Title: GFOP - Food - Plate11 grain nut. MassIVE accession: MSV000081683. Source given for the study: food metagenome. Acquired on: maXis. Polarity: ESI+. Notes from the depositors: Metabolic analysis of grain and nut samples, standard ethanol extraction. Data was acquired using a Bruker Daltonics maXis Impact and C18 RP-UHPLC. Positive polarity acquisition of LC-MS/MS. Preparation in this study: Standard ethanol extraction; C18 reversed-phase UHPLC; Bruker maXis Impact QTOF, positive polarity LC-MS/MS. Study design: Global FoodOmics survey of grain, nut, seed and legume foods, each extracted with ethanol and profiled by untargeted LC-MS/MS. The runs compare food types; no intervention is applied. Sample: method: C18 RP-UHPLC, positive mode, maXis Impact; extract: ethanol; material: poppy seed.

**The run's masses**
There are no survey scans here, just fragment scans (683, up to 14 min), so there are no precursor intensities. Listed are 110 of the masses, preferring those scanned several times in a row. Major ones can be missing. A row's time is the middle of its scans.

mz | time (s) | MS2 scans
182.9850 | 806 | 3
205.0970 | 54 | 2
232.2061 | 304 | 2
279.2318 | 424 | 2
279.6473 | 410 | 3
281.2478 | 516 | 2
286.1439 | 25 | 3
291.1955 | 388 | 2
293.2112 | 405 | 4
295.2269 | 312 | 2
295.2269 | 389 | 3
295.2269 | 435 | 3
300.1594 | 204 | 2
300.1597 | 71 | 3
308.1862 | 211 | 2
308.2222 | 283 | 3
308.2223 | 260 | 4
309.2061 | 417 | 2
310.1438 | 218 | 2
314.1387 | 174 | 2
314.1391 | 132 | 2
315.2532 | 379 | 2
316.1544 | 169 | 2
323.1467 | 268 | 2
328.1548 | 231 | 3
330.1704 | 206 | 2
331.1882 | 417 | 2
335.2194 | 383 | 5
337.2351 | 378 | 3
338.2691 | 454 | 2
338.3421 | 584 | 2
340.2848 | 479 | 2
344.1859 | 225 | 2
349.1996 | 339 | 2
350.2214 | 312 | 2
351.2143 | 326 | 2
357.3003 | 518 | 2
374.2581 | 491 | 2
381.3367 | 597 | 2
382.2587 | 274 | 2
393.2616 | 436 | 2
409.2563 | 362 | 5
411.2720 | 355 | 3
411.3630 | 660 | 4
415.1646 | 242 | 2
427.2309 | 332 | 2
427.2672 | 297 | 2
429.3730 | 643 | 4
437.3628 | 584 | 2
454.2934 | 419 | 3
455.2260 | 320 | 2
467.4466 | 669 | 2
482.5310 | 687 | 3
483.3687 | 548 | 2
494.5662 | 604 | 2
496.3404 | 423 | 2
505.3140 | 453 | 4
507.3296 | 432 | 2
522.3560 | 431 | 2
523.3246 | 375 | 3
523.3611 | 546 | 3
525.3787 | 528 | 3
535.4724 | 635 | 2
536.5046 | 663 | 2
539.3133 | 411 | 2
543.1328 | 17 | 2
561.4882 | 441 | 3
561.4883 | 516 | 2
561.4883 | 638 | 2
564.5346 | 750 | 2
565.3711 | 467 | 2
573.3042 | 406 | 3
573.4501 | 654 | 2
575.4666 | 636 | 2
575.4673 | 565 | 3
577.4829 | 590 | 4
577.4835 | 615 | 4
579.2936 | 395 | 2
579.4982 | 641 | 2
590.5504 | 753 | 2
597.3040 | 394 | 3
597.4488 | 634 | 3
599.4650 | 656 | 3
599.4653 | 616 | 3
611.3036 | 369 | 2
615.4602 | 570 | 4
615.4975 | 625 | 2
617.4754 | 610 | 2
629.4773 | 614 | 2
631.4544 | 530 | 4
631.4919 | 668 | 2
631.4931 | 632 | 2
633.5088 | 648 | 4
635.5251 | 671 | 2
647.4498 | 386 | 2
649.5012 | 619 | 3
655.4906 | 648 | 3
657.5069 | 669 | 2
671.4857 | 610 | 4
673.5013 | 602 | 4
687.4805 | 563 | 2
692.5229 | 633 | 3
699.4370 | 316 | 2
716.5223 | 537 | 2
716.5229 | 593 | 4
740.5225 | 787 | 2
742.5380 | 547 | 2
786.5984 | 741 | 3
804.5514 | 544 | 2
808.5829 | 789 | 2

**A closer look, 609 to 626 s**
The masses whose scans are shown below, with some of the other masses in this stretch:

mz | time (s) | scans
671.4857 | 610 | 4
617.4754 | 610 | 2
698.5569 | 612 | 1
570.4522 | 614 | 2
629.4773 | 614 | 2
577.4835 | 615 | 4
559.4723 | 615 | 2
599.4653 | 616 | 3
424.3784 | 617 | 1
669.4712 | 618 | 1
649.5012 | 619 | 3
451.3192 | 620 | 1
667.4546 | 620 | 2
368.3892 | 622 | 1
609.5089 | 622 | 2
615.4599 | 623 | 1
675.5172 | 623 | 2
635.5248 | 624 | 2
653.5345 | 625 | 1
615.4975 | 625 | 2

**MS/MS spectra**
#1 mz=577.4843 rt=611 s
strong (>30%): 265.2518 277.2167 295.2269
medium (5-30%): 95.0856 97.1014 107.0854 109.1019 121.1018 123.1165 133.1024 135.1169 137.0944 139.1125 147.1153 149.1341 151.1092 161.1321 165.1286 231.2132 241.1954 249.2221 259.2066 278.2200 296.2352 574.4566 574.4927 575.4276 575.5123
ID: Ion formula C36H65O5+; adduct and structure open. A better scan would help confirm this. Confidence 0.95.
Peak assignments:
95.0856 C7H11+
97.1014 C7H13+
107.0854 C8H11+
109.1019 C8H13+
121.1018 C9H13+
123.1165 C9H15+
133.1024 C10H13+
135.1169 C10H15+
139.1125 C9H15O+
161.1321 C12H17+
165.1286 C11H17O+
241.1954 C18H25+
249.2221 C17H29O+
259.2066 C18H27O+
277.2167 C18H29O2+
295.2269 C18H31O3+

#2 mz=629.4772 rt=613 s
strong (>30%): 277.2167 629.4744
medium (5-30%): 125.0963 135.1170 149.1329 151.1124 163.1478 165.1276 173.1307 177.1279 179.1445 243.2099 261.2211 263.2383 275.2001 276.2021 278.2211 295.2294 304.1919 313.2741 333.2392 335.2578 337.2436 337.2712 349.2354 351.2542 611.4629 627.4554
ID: Fragments with one fitting formula: 165.1276 C11H17O+, 151.1124 C10H15O+, 149.1329 C11H17+, 135.1170 C10H15+, 125.0963 C8H13O+.

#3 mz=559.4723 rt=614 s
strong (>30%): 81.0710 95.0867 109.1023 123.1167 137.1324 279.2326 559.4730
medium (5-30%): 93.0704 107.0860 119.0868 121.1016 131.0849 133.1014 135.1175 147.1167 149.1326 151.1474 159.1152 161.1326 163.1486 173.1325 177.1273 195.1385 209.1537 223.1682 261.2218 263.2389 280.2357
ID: Ion formula C36H63O4+; adduct and structure open. Confidence 0.91.
Peak assignments:
81.0710 C6H9+
93.0704 C7H9+
95.0867 C7H11+
107.0860 C8H11+
109.1023 C8H13+
119.0868 C9H11+
121.1016 C9H13+
123.1167 C9H15+
131.0849 C10H11+
133.1014 C10H13+
135.1175 C10H15+
137.1324 C10H17+
147.1167 C11H15+
149.1326 C11H17+
161.1326 C12H17+
163.1486 C12H19+
173.1325 C13H17+
177.1273 C12H17O+
195.1385 C12H19O2+
209.1537 C13H21O2+
261.2218 C18H29O+
279.2326 C18H31O2+
559.4730 precursor

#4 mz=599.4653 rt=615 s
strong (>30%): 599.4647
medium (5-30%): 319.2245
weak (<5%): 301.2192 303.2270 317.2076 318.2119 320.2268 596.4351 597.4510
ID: Likely formula C36H64O5 ([M+Na]+, ion C36H64NaO5+). Confidence 0.74.
Peak assignments:
319.2245 C18H32NaO3+
599.4647 precursor

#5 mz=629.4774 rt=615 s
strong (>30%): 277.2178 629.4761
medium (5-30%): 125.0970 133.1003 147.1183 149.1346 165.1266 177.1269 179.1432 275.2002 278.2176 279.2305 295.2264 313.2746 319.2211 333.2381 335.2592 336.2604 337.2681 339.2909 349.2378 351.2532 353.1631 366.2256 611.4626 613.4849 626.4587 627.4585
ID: Tentative composition C39H65O6+. This ion alone may not settle the call.

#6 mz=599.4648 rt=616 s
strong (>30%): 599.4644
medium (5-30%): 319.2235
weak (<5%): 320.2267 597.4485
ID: Tentative composition C36H64NaO5+. This ion alone may not settle the call.

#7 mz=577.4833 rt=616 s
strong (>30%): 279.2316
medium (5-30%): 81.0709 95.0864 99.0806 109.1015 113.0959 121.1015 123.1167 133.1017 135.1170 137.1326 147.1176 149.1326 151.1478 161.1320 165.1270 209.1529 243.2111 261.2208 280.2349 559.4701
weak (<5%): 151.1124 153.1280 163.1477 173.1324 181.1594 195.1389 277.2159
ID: Comes out with scan 4, and the two masses fit one molecule, C36H64O5, as [M+Na]+ there and [M+H]+ here. So this ion is probably C36H65O5+.

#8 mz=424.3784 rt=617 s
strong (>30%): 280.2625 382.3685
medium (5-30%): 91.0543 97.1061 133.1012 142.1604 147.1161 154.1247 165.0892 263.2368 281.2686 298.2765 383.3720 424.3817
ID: Tentative composition C26H50NO3+. Confidence 0.76.
Peak assignments:
91.0543 C7H7+
133.1012 C10H13+
142.1604 C9H20N+
263.2368 C18H31O+
382.3685 C24H48NO2+ (C2H2O lost)
424.3817 precursor

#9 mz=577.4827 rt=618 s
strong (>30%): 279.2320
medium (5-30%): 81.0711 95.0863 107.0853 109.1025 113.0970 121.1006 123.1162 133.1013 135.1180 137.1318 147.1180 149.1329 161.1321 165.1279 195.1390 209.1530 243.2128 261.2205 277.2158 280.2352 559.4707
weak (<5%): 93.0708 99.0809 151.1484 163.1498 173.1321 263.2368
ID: Comes out with scan 4, and the two masses fit one molecule, C36H64O5, as [M+Na]+ there and [M+H]+ here. So this ion is probably C36H65O5+.
Peak assignments:
81.0711 C6H9+
93.0708 C7H9+
95.0863 C7H11+
99.0809 C6H11O+
107.0853 C8H11+
113.0970 C7H13O+
121.1006 C9H13+
123.1162 C9H15+
133.1013 C10H13+
135.1180 C10H15+
147.1180 C11H15+
149.1329 C11H17+
151.1484 C11H19+
161.1321 C12H17+
165.1279 C11H17O+
173.1321 C13H17+
195.1390 C12H19O2+
263.2368 C18H31O+
279.2320 C18H31O2+

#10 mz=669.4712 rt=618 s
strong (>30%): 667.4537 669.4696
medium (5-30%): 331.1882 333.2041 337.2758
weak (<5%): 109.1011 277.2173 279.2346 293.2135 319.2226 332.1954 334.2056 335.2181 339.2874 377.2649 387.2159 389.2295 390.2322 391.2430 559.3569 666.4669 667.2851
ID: Tentative composition C39H66NaO7+. This ion alone may not settle the call.

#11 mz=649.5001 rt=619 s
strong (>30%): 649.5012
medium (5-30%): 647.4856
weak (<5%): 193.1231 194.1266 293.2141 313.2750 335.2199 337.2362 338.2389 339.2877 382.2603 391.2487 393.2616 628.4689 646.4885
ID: Tentative composition C37H70NaO7+.

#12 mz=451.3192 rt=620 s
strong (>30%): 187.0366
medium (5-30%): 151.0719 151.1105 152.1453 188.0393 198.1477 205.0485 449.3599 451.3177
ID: Tentative composition C28H44NaO3+. This ion alone may not settle the call. Confidence 0.83.
Peak assignments:
151.1105 C8H16NaO+
187.0366 C9H8NaO3+
451.3177 precursor

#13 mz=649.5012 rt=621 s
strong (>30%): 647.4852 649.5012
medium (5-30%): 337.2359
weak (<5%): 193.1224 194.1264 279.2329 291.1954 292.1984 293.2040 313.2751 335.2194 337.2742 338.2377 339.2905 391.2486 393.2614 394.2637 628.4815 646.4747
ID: Tentative composition C37H70NaO7+.

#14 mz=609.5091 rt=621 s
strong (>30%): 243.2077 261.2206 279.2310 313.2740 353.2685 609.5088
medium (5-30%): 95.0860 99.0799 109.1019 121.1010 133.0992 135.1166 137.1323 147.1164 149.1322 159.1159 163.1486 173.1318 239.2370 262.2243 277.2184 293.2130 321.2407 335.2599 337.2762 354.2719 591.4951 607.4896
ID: Ion formula C37H69O6+; adduct and structure open. Confidence 1.00.
Peak assignments:
95.0860 C7H11+
99.0799 C6H11O+
109.1019 C8H13+
121.1010 C9H13+
135.1166 C10H15+
137.1323 C10H17+
147.1164 C11H15+
149.1322 C11H17+
163.1486 C12H19+
239.2370 C16H31O+
313.2740 C19H37O3+
335.2599 C21H35O3+
353.2685 C21H37O4+
609.5088 precursor

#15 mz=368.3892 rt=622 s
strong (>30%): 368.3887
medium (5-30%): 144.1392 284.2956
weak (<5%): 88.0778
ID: Ion formula C24H50NO+; adduct and structure open. Confidence 1.00.
Peak assignments:
144.1392 C8H18NO+
284.2956 C18H38NO+ (C6H12 lost)
368.3887 precursor

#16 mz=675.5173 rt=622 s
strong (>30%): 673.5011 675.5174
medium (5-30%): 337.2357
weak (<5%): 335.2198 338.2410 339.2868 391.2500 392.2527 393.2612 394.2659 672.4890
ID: Ion formula C39H72NaO7+; adduct and structure open.

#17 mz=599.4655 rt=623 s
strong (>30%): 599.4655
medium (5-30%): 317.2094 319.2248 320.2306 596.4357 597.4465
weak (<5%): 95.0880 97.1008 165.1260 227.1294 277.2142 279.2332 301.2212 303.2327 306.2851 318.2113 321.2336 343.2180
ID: Likely formula C36H64O5 ([M+Na]+, ion C36H64NaO5+). A better scan would help confirm this. Confidence 0.72.
Peak assignments:
277.2142 C16H30NaO2+
317.2094 C18H30NaO3+
319.2248 C18H32NaO3+
599.4655 precursor

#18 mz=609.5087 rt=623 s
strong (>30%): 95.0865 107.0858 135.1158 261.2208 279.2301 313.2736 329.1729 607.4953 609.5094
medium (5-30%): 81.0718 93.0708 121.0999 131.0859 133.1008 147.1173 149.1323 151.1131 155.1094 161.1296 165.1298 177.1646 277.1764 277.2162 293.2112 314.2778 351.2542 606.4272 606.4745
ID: Ion formula C37H69O6+; adduct and structure open.

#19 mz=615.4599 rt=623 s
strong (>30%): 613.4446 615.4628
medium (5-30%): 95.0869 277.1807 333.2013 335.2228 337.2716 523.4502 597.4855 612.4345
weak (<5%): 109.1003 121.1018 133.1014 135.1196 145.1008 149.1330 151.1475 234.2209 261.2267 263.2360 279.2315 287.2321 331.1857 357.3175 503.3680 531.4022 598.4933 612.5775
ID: Tentative composition C36H64NaO6+.

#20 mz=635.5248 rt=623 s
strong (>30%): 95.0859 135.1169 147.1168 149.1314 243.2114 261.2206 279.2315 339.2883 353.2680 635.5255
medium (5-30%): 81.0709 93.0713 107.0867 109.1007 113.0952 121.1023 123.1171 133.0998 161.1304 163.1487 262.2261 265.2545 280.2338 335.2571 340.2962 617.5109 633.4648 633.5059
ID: Ion formula C39H71O6+; adduct and structure open.

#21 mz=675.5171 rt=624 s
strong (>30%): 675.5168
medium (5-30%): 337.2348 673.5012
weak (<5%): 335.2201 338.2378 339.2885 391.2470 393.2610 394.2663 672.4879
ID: Ion formula C39H72NaO7+; adduct and structure open.

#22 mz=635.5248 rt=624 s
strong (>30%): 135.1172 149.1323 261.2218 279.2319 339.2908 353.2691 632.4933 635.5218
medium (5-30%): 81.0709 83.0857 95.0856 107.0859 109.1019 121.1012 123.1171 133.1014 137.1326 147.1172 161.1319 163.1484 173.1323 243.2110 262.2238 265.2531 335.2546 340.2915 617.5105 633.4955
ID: Tentative composition C39H71O6+.
Peak assignments:
81.0709 C6H9+
83.0857 C6H11+
95.0856 C7H11+
107.0859 C8H11+
109.1019 C8H13+
121.1012 C9H13+
123.1171 C9H15+
133.1014 C10H13+
135.1172 C10H15+
137.1326 C10H17+
147.1172 C11H15+
149.1323 C11H17+
163.1484 C12H19+
173.1323 C13H17+
243.2110 C18H27+
261.2218 C18H29O+
265.2531 C18H33O+
279.2319 C18H31O2+
339.2908 C21H39O3+
353.2691 C21H37O4+
635.5218 precursor

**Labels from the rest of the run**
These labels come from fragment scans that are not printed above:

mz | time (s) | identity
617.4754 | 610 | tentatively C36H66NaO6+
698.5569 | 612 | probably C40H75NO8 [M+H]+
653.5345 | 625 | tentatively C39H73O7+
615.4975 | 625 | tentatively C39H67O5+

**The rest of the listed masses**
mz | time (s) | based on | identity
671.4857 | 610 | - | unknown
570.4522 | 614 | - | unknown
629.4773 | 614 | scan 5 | tentatively C39H65O6+
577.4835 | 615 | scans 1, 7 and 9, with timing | probably [M+H]+ of the molecule that gives 599.4653 (C36H64O5)
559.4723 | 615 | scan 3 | C36H63O4+
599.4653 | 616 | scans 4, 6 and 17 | probably C36H64O5 [M+Na]+
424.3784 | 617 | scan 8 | tentatively C26H50NO3+
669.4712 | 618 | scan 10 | tentatively C39H66NaO7+
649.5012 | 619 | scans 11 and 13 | tentatively C37H70NaO7+
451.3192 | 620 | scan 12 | tentatively C28H44NaO3+
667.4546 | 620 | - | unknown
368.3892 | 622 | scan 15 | C24H50NO+
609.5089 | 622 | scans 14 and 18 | C37H69O6+
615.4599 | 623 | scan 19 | tentatively C36H64NaO6+
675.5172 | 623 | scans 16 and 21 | probably C39H72NaO7+
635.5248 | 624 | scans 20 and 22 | probably C39H71O6+

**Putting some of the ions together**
- At 616 s, 2 masses probably come from one molecule, C36H64O5: 599.4653 [M+Na]+ and 577.4835 [M+H]+.